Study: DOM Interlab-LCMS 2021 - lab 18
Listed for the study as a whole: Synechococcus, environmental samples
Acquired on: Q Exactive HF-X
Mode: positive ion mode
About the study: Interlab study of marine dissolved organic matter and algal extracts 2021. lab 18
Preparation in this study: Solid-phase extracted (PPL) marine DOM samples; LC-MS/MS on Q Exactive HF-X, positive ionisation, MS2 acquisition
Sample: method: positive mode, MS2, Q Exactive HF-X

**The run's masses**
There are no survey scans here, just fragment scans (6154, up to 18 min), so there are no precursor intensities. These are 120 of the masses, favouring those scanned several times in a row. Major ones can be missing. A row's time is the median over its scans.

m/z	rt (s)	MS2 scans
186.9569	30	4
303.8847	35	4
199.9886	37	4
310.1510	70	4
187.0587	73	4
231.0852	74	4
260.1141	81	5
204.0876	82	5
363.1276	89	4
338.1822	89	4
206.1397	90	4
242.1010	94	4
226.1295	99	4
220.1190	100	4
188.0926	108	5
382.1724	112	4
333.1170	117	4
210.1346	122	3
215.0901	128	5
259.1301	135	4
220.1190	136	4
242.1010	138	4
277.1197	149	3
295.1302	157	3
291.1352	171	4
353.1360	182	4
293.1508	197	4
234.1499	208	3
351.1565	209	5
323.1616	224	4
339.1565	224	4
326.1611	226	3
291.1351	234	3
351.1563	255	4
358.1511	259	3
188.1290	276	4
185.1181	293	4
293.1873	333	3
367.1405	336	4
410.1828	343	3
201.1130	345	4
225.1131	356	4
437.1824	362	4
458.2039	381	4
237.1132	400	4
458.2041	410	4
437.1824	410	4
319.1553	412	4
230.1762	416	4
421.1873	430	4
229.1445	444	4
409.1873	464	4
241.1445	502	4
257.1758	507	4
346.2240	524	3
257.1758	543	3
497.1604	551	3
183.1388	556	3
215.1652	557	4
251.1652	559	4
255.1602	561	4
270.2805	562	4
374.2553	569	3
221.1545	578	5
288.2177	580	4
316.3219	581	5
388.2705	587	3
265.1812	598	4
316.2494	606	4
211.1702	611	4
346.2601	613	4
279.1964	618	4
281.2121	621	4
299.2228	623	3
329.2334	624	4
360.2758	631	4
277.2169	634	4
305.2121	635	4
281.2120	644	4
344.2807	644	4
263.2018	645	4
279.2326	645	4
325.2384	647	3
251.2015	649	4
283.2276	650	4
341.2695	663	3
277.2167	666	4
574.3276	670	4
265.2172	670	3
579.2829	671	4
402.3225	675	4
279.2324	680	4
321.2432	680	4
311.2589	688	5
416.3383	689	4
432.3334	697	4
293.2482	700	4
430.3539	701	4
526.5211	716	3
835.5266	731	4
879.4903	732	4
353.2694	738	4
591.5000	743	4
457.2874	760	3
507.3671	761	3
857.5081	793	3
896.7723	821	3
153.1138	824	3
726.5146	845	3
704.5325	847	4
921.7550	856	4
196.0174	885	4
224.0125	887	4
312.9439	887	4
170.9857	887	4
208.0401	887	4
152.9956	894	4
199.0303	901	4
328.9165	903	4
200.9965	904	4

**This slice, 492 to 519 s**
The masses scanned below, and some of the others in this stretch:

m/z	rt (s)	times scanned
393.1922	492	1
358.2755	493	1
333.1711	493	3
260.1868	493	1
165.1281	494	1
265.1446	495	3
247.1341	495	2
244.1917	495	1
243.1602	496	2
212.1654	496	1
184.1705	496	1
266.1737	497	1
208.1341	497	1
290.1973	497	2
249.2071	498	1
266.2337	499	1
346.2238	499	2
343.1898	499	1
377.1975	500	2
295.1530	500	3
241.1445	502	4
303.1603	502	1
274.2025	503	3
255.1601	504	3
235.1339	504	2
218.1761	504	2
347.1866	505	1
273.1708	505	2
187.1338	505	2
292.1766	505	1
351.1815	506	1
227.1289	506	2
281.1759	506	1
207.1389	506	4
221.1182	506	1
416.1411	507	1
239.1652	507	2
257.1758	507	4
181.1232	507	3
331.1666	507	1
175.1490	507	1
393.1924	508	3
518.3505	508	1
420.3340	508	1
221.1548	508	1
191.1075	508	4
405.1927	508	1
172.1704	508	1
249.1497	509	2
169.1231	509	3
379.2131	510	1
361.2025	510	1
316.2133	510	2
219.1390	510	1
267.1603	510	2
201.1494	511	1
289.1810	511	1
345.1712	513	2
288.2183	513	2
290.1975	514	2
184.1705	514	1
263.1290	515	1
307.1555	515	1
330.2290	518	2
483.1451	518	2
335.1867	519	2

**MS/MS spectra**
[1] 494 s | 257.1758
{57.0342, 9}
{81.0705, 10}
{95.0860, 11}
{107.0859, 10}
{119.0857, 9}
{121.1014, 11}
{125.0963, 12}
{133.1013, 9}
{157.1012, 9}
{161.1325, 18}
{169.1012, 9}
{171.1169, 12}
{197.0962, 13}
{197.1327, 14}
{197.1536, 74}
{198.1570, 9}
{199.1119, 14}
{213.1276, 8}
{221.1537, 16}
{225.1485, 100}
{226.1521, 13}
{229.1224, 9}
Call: Ion C14H25O4+, likely [M+H]+ of C14H24O4; structure open.
Peak assignments:
- 57.0342 = C3H5O+
- 81.0705 = C6H9+
- 95.0860 = C7H11+
- 107.0859 = C8H11+
- 119.0857 = C9H11+
- 125.0963 = C8H13O+
- 133.1013 = C10H13+
- 157.1012 = C12H13+
- 161.1325 = C12H17+
- 169.1012 = C13H13+
- 171.1169 = C13H15+
- 197.1536 = C12H21O2+
- 221.1537 = C14H21O2+
- 225.1485 = C13H21O3+

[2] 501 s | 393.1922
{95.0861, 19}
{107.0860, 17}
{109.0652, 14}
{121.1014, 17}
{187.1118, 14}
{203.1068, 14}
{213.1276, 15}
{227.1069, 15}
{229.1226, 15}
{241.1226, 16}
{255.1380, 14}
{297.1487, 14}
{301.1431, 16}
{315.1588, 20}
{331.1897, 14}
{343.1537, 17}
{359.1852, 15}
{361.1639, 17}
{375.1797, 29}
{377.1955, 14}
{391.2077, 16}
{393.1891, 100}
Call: Ion C21H29O7+, likely [M+H]+ of C21H28O7; structure open.
Peak assignments:
- 95.0861 = C7H11+
- 107.0860 = C8H11+
- 109.0652 = C7H9O+
- 187.1118 = C13H15O+
- 203.1068 = C13H15O2+
- 213.1276 = C15H17O+
- 227.1069 = C15H15O2+
- 229.1226 = C15H17O2+
- 241.1226 = C16H17O2+
- 255.1380 = C17H19O2+
- 297.1487 = C19H21O3+
- 301.1431 = C18H21O4+
- 315.1588 = C19H23O4+
- 331.1897 = C20H27O4+
- 343.1537 = C20H23O5+
- 361.1639 = C20H25O6+
- 375.1797 = C21H27O6+
- 393.1891 = C21H29O7+ (precursor)

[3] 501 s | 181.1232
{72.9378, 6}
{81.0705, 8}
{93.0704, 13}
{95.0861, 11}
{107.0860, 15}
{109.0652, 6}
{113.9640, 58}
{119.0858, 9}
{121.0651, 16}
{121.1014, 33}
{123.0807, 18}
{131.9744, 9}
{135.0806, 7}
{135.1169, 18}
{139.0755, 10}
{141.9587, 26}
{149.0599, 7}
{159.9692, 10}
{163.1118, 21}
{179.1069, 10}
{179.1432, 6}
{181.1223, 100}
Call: Ion C11H17O2+, likely [M+H]+ of C11H16O2; structure open.
Peak assignments:
- 81.0705 = C6H9+
- 93.0704 = C7H9+
- 95.0861 = C7H11+
- 107.0860 = C8H11+
- 109.0652 = C7H9O+
- 119.0858 = C9H11+
- 121.0651 = C8H9O+
- 123.0807 = C8H11O+
- 135.0806 = C9H11O+
- 135.1169 = C10H15+
- 139.0755 = C8H11O2+
- 163.1118 = C11H15O+
- 181.1223 = C11H17O2+ (precursor)

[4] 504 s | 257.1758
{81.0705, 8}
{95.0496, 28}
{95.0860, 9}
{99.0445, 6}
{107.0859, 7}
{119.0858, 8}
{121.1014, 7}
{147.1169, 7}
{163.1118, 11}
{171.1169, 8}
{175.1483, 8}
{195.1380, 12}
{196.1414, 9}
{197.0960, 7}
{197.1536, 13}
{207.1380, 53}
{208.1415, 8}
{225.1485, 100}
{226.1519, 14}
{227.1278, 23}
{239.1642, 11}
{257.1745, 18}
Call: Composition C14H25O4+; not identified further.
Peak assignments:
- 81.0705 = C6H9+
- 95.0496 = C6H7O+
- 95.0860 = C7H11+
- 99.0445 = C5H7O2+
- 107.0859 = C8H11+
- 119.0858 = C9H11+
- 147.1169 = C11H15+
- 163.1118 = C11H15O+
- 171.1169 = C13H15+
- 175.1483 = C13H19+
- 195.1380 = C12H19O2+
- 197.1536 = C12H21O2+
- 207.1380 = C13H19O2+
- 225.1485 = C13H21O3+
- 227.1278 = C12H19O4+
- 239.1642 = C14H23O3+
- 257.1745 = C14H25O4+ (precursor)

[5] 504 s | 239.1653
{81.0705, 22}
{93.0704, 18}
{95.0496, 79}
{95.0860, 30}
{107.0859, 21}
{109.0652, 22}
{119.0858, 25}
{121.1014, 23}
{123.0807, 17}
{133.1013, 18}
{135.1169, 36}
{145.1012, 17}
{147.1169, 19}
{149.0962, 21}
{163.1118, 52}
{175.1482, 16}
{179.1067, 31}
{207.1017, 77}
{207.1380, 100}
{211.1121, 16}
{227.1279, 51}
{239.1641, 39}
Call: Ion C14H23O3+, likely [M+H]+ of C14H22O3; structure open.
Peak assignments:
- 81.0705 = C6H9+
- 93.0704 = C7H9+
- 95.0496 = C6H7O+
- 95.0860 = C7H11+
- 107.0859 = C8H11+
- 109.0652 = C7H9O+
- 119.0858 = C9H11+
- 123.0807 = C8H11O+
- 133.1013 = C10H13+
- 135.1169 = C10H15+
- 145.1012 = C11H13+
- 147.1169 = C11H15+
- 149.0962 = C10H13O+
- 163.1118 = C11H15O+
- 175.1482 = C13H19+
- 179.1067 = C11H15O2+
- 207.1380 = C13H19O2+
- 239.1641 = C14H23O3+ (precursor)

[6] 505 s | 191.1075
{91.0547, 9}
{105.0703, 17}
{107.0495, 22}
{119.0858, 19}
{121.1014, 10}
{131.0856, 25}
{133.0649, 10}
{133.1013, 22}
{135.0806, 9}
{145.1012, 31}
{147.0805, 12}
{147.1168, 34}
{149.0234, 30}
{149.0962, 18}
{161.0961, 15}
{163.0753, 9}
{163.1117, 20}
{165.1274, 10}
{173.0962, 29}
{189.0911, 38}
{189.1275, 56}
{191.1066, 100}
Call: Ion C12H15O2+, likely [M+H]+ of C12H14O2; structure open.
Peak assignments:
- 91.0547 = C7H7+
- 105.0703 = C8H9+
- 107.0495 = C7H7O+
- 119.0858 = C9H11+
- 131.0856 = C10H11+
- 133.0649 = C9H9O+
- 133.1013 = C10H13+
- 135.0806 = C9H11O+
- 145.1012 = C11H13+
- 147.0805 = C10H11O+
- 147.1168 = C11H15+
- 149.0962 = C10H13O+
- 161.0961 = C11H13O+
- 163.0753 = C10H11O2+
- 163.1117 = C11H15O+
- 173.0962 = C12H13O+
- 191.1066 = C12H15O2+ (precursor)

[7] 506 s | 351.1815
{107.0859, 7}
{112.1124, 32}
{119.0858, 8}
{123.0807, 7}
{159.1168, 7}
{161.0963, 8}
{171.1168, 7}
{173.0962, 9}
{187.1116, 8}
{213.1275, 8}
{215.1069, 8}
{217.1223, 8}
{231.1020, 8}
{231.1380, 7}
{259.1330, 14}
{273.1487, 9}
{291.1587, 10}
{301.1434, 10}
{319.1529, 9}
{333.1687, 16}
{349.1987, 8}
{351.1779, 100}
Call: Precursor loses C2H4O2 to 291.1587, C6H12O6 to 171.1168. Low-mass fragments fit 171.1168 C13H15+, 159.1168 C12H15+, 119.0858 C9H11+, 112.1124 C7H14N+, 107.0859 C8H11+.

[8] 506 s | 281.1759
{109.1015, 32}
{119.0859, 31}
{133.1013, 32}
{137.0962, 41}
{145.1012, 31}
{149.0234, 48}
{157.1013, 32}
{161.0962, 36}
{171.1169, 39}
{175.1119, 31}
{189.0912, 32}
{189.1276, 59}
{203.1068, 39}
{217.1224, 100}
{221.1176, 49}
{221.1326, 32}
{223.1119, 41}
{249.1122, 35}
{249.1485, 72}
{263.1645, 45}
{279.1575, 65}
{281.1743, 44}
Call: Ion C16H25O4+, likely [M+H]+ of C16H24O4; structure open.
Peak assignments:
- 109.1015 = C8H13+
- 119.0859 = C9H11+
- 133.1013 = C10H13+
- 137.0962 = C9H13O+
- 145.1012 = C11H13+
- 149.0234 = C8H5O3+
- 161.0962 = C11H13O+
- 171.1169 = C13H15+
- 175.1119 = C12H15O+
- 189.1276 = C13H17O+
- 203.1068 = C13H15O2+
- 217.1224 = C14H17O2+
- 221.1176 = C13H17O3+
- 249.1485 = C15H21O3+
- 263.1645 = C16H23O3+
- 281.1743 = C16H25O4+ (precursor)

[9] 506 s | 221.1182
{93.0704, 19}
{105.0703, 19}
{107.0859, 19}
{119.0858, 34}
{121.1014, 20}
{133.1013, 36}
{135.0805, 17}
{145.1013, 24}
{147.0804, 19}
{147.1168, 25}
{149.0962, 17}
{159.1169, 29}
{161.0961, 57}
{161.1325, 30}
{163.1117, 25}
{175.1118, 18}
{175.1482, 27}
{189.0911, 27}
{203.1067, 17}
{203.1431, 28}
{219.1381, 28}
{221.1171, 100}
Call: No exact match. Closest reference: Eremofortin B, CC(C)=C1CC2(C)C(=CC1=O)C1OC1C(O)C2C ([M+H]+ 249.1485), shifted by -28.0313 (-C2H4). That gives C13H16O3 ([M+H]+). Treat the relationship as a lead only.
Peak assignments:
- 93.0704 = C7H9+
- 105.0703 = C8H9+
- 107.0859 = C8H11+
- 119.0858 = C9H11+
- 133.1013 = C10H13+
- 135.0805 = C9H11O+
- 145.1013 = C11H13+
- 147.0804 = C10H11O+
- 147.1168 = C11H15+
- 149.0962 = C10H13O+
- 159.1169 = C12H15+
- 161.0961 = C11H13O+
- 163.1117 = C11H15O+
- 175.1118 = C12H15O+
- 189.0911 = C12H13O2+
- 203.1067 = C13H15O2+
- 221.1171 = C13H17O3+ (precursor)

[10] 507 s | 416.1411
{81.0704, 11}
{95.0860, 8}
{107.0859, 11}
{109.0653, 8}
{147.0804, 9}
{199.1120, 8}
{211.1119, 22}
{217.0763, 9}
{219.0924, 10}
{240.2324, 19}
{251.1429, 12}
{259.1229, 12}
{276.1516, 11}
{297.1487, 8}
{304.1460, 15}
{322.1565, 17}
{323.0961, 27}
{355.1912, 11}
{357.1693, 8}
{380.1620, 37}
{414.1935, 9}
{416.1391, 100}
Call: Precursor loses HCl to 380.1620. Low-mass fragments fit 109.0653 C7H9O+, 107.0859 C8H11+, 95.0860 C7H11+, 81.0704 C6H9+.

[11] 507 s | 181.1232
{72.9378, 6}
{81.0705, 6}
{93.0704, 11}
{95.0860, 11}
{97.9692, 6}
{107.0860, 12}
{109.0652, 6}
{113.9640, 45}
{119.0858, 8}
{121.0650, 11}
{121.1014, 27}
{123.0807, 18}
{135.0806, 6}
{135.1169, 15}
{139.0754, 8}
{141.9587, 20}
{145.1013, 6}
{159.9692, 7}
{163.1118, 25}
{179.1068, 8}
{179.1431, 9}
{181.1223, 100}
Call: Ion C11H17O2+, likely [M+H]+ of C11H16O2; structure open.
Peak assignments:
- 81.0705 = C6H9+
- 93.0704 = C7H9+
- 95.0860 = C7H11+
- 107.0860 = C8H11+
- 109.0652 = C7H9O+
- 119.0858 = C9H11+
- 121.0650 = C8H9O+
- 123.0807 = C8H11O+
- 135.0806 = C9H11O+
- 135.1169 = C10H15+
- 139.0754 = C8H11O2+
- 145.1013 = C11H13+
- 163.1118 = C11H15O+
- 181.1223 = C11H17O2+ (precursor)

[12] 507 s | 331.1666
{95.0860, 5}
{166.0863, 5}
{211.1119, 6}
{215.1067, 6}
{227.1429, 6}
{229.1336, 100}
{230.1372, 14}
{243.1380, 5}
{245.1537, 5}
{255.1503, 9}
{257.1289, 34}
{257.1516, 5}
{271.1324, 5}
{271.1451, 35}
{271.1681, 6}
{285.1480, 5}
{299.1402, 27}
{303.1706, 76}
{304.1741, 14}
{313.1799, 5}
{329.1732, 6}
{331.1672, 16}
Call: Tentative composition C18H23N2O4+.
Peak assignments:
- 95.0860 = C7H11+
- 166.0863 = C9H12NO2+
- 211.1119 = C15H15O+
- 215.1067 = C14H15O2+
- 227.1429 = C16H19O+
- 229.1336 = C14H17N2O+
- 243.1380 = C16H19O2+
- 245.1537 = C16H21O2+
- 255.1503 = C16H19N2O+
- 257.1289 = C15H17N2O2+
- 271.1324 = C17H19O3+
- 271.1451 = C16H19N2O2+
- 299.1402 = C17H19N2O3+
- 303.1706 = C17H23N2O3+
- 331.1672 = C18H23N2O4+ (precursor)

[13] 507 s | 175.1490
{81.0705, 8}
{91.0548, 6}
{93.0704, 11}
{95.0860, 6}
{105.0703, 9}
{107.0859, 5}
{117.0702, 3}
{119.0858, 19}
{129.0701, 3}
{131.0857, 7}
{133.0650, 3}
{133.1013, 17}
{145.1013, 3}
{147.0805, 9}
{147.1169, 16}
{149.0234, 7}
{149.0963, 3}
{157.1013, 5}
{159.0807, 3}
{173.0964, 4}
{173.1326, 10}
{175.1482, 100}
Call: Composition C13H19+; not identified further.
Peak assignments:
- 81.0705 = C6H9+
- 91.0548 = C7H7+
- 93.0704 = C7H9+
- 95.0860 = C7H11+
- 105.0703 = C8H9+
- 107.0859 = C8H11+
- 117.0702 = C9H9+
- 119.0858 = C9H11+
- 131.0857 = C10H11+
- 133.1013 = C10H13+
- 145.1013 = C11H13+
- 147.1169 = C11H15+
- 175.1482 = C13H19+ (precursor)

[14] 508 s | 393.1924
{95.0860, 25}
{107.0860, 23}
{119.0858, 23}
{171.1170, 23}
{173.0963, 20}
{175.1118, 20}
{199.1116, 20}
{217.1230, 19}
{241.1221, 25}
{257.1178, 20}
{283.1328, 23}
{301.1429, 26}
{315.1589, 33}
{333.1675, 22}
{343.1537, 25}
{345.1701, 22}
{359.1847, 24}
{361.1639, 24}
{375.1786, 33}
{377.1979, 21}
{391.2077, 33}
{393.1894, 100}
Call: Tentative composition C21H29O7+.
Peak assignments:
- 95.0860 = C7H11+
- 107.0860 = C8H11+
- 119.0858 = C9H11+
- 171.1170 = C13H15+
- 173.0963 = C12H13O+
- 175.1118 = C12H15O+
- 199.1116 = C14H15O+
- 217.1230 = C14H17O2+
- 241.1221 = C16H17O2+
- 257.1178 = C16H17O3+
- 283.1328 = C18H19O3+
- 301.1429 = C18H21O4+
- 315.1589 = C19H23O4+
- 343.1537 = C20H23O5+
- 345.1701 = C20H25O5+
- 361.1639 = C20H25O6+
- 393.1894 = C21H29O7+ (precursor)

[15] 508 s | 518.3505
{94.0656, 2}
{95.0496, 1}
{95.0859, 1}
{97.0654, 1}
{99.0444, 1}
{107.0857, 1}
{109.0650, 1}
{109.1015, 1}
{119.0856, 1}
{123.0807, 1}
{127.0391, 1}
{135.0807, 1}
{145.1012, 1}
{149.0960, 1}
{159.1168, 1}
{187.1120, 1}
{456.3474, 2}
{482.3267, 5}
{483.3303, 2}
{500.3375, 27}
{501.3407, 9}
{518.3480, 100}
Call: Composition C30H48NO6+; not identified further.
Peak assignments:
- 94.0656 = C6H8N+
- 95.0496 = C6H7O+
- 95.0859 = C7H11+
- 97.0654 = C6H9O+
- 99.0444 = C5H7O2+
- 107.0857 = C8H11+
- 109.0650 = C7H9O+
- 109.1015 = C8H13+
- 119.0856 = C9H11+
- 123.0807 = C8H11O+
- 127.0391 = C6H7O3+
- 135.0807 = C9H11O+
- 145.1012 = C11H13+
- 149.0960 = C10H13O+
- 159.1168 = C12H15+
- 187.1120 = C13H15O+
- 456.3474 = C29H46NO3+
- 482.3267 = C30H44NO4+
- 500.3375 = C30H46NO5+
- 518.3480 = C30H48NO6+ (precursor)

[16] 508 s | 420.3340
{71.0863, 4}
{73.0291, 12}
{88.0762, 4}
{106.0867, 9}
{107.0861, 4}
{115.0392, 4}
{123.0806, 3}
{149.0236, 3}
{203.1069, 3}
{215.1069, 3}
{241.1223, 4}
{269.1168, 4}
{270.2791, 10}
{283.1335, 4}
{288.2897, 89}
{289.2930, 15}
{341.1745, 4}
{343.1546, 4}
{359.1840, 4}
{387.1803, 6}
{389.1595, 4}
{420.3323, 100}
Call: Precursor loses C5H8O4 to 288.2897. Low-mass fragments fit 106.0867 C4H12NO2+, 73.0291 C3H5O2+, 71.0863 C5H11+. Ranked ion formulas (unconfirmed): C22H46NO6+, score 0.30.

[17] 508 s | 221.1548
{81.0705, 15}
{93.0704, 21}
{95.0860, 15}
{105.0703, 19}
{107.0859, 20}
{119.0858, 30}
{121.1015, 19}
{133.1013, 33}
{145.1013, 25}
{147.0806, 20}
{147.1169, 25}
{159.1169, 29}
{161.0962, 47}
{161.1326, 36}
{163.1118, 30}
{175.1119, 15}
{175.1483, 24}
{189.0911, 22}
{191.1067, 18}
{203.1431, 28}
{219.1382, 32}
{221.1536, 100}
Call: Composition C14H21O2+; not identified further.
Peak assignments:
- 81.0705 = C6H9+
- 93.0704 = C7H9+
- 95.0860 = C7H11+
- 105.0703 = C8H9+
- 107.0859 = C8H11+
- 119.0858 = C9H11+
- 133.1013 = C10H13+
- 145.1013 = C11H13+
- 147.0806 = C10H11O+
- 147.1169 = C11H15+
- 159.1169 = C12H15+
- 161.0962 = C11H13O+
- 161.1326 = C12H17+
- 163.1118 = C11H15O+
- 175.1119 = C12H15O+
- 175.1483 = C13H19+
- 191.1067 = C12H15O2+
- 203.1431 = C14H19O+
- 221.1536 = C14H21O2+ (precursor)

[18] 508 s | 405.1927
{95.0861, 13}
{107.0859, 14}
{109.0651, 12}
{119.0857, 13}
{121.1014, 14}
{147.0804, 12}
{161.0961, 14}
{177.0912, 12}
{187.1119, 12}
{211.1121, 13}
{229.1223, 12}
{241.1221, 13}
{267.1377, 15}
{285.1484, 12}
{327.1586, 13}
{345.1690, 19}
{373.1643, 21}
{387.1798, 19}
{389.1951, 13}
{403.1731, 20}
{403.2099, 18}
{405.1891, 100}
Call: [M+H]+ of C22H28O7; a weak lead is COC(=O)C1CC(OC)C(=O)C2C1(C)CCC1C(=O)OC(c3ccoc3)CC12C or something close to it.
Possible structures for C22H28O7 [M+H]+ (probability):
- 0.42 COC(=O)C1CC(OC)C(=O)C2C1(C)CCC1C(=O)OC(c3ccoc3)CC12C
- 0.58 something else
Peak assignments:
- 95.0861 = C7H11+
- 107.0859 = C8H11+
- 109.0651 = C7H9O+
- 119.0857 = C9H11+
- 147.0804 = C10H11O+
- 161.0961 = C11H13O+
- 177.0912 = C11H13O2+
- 187.1119 = C13H15O+
- 211.1121 = C15H15O+
- 229.1223 = C15H17O2+
- 241.1221 = C16H17O2+
- 267.1377 = C18H19O2+
- 285.1484 = C18H21O3+
- 327.1586 = C20H23O4+
- 345.1690 = C20H25O5+
- 373.1643 = C21H25O6+
- 387.1798 = C22H27O6+
- 405.1891 = C22H29O7+ (precursor)

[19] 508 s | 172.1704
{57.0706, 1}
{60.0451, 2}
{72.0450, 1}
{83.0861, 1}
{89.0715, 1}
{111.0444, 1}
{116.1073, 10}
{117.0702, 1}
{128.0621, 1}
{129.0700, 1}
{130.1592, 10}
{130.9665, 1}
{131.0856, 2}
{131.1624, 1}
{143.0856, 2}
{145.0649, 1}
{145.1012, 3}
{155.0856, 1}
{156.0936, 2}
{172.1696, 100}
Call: Ion C10H22NO+, likely [M+H]+ of C10H21NO; structure open. Likely class: Carboxylic acids and derivatives.
Possible structures for C10H21NO [M+H]+ (probability):
- 0.18 N,N-Dibutylacetamide, CCCCN(CCCC)C(C)=O
- 0.82 something else
Peak assignments:
- 57.0706 = C4H9+
- 60.0451 = C2H6NO+
- 72.0450 = C3H6NO+
- 83.0861 = C6H11+
- 116.1073 = C6H14NO+
- 130.1592 = C8H20N+
- 172.1696 = C10H22NO+ (precursor)

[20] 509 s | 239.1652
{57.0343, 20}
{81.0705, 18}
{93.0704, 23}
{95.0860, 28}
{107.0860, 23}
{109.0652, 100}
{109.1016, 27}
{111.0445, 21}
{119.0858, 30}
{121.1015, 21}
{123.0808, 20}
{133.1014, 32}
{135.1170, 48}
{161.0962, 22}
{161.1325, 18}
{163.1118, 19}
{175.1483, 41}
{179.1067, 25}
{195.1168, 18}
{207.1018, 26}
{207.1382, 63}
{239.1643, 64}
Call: Composition C14H23O3+; not identified further.
Peak assignments:
- 57.0343 = C3H5O+
- 81.0705 = C6H9+
- 93.0704 = C7H9+
- 95.0860 = C7H11+
- 107.0860 = C8H11+
- 109.0652 = C7H9O+
- 109.1016 = C8H13+
- 111.0445 = C6H7O2+
- 119.0858 = C9H11+
- 123.0808 = C8H11O+
- 133.1014 = C10H13+
- 135.1170 = C10H15+
- 161.0962 = C11H13O+
- 161.1325 = C12H17+
- 163.1118 = C11H15O+
- 175.1483 = C13H19+
- 179.1067 = C11H15O2+
- 207.1382 = C13H19O2+
- 239.1643 = C14H23O3+ (precursor)

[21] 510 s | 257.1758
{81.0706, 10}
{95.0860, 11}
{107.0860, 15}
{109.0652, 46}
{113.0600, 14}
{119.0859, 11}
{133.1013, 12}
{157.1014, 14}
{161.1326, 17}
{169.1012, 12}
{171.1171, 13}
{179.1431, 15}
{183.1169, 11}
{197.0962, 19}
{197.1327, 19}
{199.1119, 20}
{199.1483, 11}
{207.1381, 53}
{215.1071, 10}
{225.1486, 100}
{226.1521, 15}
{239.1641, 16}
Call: Ion C14H25O4+, likely [M+H]+ of C14H24O4; structure open.
Peak assignments:
- 81.0706 = C6H9+
- 95.0860 = C7H11+
- 107.0860 = C8H11+
- 109.0652 = C7H9O+
- 113.0600 = C6H9O2+
- 119.0859 = C9H11+
- 133.1013 = C10H13+
- 157.1014 = C12H13+
- 161.1326 = C12H17+
- 169.1012 = C13H13+
- 171.1171 = C13H15+
- 179.1431 = C12H19O+
- 207.1381 = C13H19O2+
- 225.1486 = C13H21O3+
- 239.1641 = C14H23O3+

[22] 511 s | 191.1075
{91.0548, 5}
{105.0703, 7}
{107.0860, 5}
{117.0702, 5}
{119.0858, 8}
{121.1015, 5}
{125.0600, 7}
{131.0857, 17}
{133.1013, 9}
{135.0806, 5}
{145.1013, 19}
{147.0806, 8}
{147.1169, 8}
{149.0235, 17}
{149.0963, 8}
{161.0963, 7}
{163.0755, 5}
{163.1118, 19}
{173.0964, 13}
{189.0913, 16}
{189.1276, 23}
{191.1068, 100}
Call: Composition C12H15O2+; not identified further.
Peak assignments:
- 91.0548 = C7H7+
- 105.0703 = C8H9+
- 107.0860 = C8H11+
- 117.0702 = C9H9+
- 119.0858 = C9H11+
- 125.0600 = C7H9O2+
- 131.0857 = C10H11+
- 133.1013 = C10H13+
- 135.0806 = C9H11O+
- 145.1013 = C11H13+
- 147.0806 = C10H11O+
- 147.1169 = C11H15+
- 149.0963 = C10H13O+
- 161.0963 = C11H13O+
- 163.0755 = C10H11O2+
- 163.1118 = C11H15O+
- 173.0964 = C12H13O+
- 191.1068 = C12H15O2+ (precursor)

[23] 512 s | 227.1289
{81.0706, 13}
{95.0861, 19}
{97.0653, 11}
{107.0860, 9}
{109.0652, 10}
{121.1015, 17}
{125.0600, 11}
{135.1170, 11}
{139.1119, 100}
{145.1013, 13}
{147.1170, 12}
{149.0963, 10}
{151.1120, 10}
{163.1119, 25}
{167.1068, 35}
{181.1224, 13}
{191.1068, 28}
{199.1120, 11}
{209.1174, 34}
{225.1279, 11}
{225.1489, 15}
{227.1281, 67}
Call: Composition C12H19O4+; not identified further.
Peak assignments:
- 81.0706 = C6H9+
- 95.0861 = C7H11+
- 97.0653 = C6H9O+
- 107.0860 = C8H11+
- 109.0652 = C7H9O+
- 125.0600 = C7H9O2+
- 135.1170 = C10H15+
- 139.1119 = C9H15O+
- 145.1013 = C11H13+
- 147.1170 = C11H15+
- 149.0963 = C10H13O+
- 151.1120 = C10H15O+
- 163.1119 = C11H15O+
- 167.1068 = C10H15O2+
- 181.1224 = C11H17O2+
- 191.1068 = C12H15O2+
- 209.1174 = C12H17O3+
- 227.1281 = C12H19O4+ (precursor)

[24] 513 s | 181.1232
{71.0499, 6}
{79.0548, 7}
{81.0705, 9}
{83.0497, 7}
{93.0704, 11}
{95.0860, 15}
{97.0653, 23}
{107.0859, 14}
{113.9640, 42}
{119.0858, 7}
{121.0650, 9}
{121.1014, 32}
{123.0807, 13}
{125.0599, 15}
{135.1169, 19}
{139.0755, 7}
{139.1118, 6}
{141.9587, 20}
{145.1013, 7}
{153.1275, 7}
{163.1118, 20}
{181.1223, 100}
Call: Ion C11H17O2+, likely [M+H]+ of C11H16O2; structure open.
Peak assignments:
- 71.0499 = C4H7O+
- 79.0548 = C6H7+
- 81.0705 = C6H9+
- 83.0497 = C5H7O+
- 93.0704 = C7H9+
- 95.0860 = C7H11+
- 97.0653 = C6H9O+
- 107.0859 = C8H11+
- 119.0858 = C9H11+
- 121.0650 = C8H9O+
- 123.0807 = C8H11O+
- 125.0599 = C7H9O2+
- 135.1169 = C10H15+
- 139.0755 = C8H11O2+
- 139.1118 = C9H15O+
- 145.1013 = C11H13+
- 153.1275 = C10H17O+
- 163.1118 = C11H15O+
- 181.1223 = C11H17O2+ (precursor)

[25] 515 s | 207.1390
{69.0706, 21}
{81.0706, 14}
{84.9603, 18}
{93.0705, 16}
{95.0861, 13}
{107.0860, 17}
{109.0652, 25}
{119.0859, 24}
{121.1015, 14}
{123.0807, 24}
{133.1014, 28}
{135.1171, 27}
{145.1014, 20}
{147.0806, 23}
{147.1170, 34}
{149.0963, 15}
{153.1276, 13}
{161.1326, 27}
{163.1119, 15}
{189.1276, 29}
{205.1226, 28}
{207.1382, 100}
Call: Composition C13H19O2+; not identified further.
Peak assignments:
- 69.0706 = C5H9+
- 81.0706 = C6H9+
- 93.0705 = C7H9+
- 95.0861 = C7H11+
- 107.0860 = C8H11+
- 109.0652 = C7H9O+
- 119.0859 = C9H11+
- 123.0807 = C8H11O+
- 133.1014 = C10H13+
- 135.1171 = C10H15+
- 145.1014 = C11H13+
- 147.0806 = C10H11O+
- 147.1170 = C11H15+
- 149.0963 = C10H13O+
- 153.1276 = C10H17O+
- 161.1326 = C12H17+
- 163.1119 = C11H15O+
- 189.1276 = C13H17O+
- 207.1382 = C13H19O2+ (precursor)

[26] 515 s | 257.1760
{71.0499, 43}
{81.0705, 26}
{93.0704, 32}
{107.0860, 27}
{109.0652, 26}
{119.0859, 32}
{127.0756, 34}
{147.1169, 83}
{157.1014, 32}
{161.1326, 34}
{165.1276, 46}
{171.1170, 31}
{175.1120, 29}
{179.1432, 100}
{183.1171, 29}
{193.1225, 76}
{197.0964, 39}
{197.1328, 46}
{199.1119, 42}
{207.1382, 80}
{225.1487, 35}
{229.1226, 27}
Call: Ion C14H25O4+, likely [M+H]+ of C14H24O4; structure open.
Peak assignments:
- 71.0499 = C4H7O+
- 81.0705 = C6H9+
- 93.0704 = C7H9+
- 107.0860 = C8H11+
- 109.0652 = C7H9O+
- 119.0859 = C9H11+
- 127.0756 = C7H11O2+
- 147.1169 = C11H15+
- 157.1014 = C12H13+
- 161.1326 = C12H17+
- 165.1276 = C11H17O+
- 171.1170 = C13H15+
- 175.1120 = C12H15O+
- 179.1432 = C12H19O+
- 193.1225 = C12H17O2+
- 207.1382 = C13H19O2+
- 225.1487 = C13H21O3+

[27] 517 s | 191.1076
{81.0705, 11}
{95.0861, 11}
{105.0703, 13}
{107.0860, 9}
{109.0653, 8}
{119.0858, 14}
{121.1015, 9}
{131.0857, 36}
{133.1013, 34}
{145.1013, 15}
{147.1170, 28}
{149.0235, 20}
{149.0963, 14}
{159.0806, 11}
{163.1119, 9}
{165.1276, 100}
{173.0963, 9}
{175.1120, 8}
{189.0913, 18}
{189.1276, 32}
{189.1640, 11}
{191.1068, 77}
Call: Composition C12H15O2+; not identified further.
Peak assignments:
- 81.0705 = C6H9+
- 95.0861 = C7H11+
- 105.0703 = C8H9+
- 107.0860 = C8H11+
- 109.0653 = C7H9O+
- 119.0858 = C9H11+
- 131.0857 = C10H11+
- 133.1013 = C10H13+
- 145.1013 = C11H13+
- 147.1170 = C11H15+
- 149.0963 = C10H13O+
- 159.0806 = C11H11O+
- 163.1119 = C11H15O+
- 173.0963 = C12H13O+
- 191.1068 = C12H15O2+ (precursor)

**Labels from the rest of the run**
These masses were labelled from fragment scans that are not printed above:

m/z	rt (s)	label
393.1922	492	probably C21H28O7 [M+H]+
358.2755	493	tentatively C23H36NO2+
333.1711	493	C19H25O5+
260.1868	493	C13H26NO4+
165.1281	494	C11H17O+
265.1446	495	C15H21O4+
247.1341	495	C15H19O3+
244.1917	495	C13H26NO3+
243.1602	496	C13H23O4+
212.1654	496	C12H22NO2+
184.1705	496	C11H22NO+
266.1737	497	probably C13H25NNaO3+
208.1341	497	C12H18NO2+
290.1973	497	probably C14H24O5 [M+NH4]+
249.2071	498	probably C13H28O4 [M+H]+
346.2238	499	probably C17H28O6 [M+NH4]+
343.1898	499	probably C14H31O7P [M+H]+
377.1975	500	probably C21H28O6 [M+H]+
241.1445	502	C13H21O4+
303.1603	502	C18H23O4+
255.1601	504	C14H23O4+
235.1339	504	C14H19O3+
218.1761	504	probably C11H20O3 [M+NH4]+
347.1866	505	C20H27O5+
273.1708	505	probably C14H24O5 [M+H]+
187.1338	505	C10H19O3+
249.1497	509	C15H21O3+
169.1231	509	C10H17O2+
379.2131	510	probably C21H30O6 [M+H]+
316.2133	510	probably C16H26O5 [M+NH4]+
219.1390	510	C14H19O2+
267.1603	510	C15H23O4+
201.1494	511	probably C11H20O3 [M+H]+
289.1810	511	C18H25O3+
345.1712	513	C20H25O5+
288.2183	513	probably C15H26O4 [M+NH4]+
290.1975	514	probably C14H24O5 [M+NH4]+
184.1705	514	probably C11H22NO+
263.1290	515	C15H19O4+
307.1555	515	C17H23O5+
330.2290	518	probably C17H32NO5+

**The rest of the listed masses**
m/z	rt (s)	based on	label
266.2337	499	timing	probably [M+NH4]+ of the molecule that gives 249.2071 (C13H28O4)
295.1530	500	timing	probably [M+Na]+ of the molecule that gives 273.1708 (C14H24O5)
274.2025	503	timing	probably [M+NH4]+ of the molecule that gives 257.1758 (C14H24O4)
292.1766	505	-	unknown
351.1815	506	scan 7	unknown
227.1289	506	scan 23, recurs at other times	C12H19O4+ (perhaps background, or a peak's tail)
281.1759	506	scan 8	probably C16H24O4 [M+H]+
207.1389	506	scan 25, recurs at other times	C13H19O2+ (perhaps background, or a peak's tail)
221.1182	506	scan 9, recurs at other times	probably C13H16O3 [M+H]+ (perhaps background, or a peak's tail)
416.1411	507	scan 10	unknown
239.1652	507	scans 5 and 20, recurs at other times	probably C14H22O3 [M+H]+ (perhaps background, or a peak's tail)
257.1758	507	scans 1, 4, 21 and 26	probably C14H24O4 [M+H]+
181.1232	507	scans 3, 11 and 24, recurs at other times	probably C11H16O2 [M+H]+ (perhaps background, or a peak's tail)
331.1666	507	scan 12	tentatively C18H23N2O4+
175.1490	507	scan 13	C13H19+
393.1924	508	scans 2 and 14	probably C21H28O7 [M+H]+
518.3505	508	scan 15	C30H48NO6+
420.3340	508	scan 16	unknown
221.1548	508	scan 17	C14H21O2+
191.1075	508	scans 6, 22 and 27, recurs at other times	probably C12H14O2 [M+H]+ (perhaps background, or a peak's tail)
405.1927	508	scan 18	tentatively COC(=O)C1CC(OC)C(=O)C2C1(C)CCC1C(=O)OC(c3ccoc3)CC12C or an isomer, C22H28O7 [M+H]+
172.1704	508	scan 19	probably C10H21NO [M+H]+
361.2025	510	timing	probably [M+H-H2O]+ of the molecule that gives 379.2131 (C21H30O6)
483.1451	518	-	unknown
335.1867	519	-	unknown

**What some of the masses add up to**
- At 498 s, 2 masses probably come from one molecule, C13H28O4: 249.2071 [M+H]+ and 266.2337 [M+NH4]+.
- At 505 s, 2 masses probably come from one molecule, C14H24O5: 273.1708 [M+H]+ and 295.1530 [M+Na]+.
- At 507 s, 2 masses probably come from one molecule, C14H24O4: 257.1758 [M+H]+ and 274.2025 [M+NH4]+.
- At 510 s, 2 masses probably come from one molecule, C21H30O6: 379.2131 [M+H]+ and 361.2025 [M+H-H2O]+.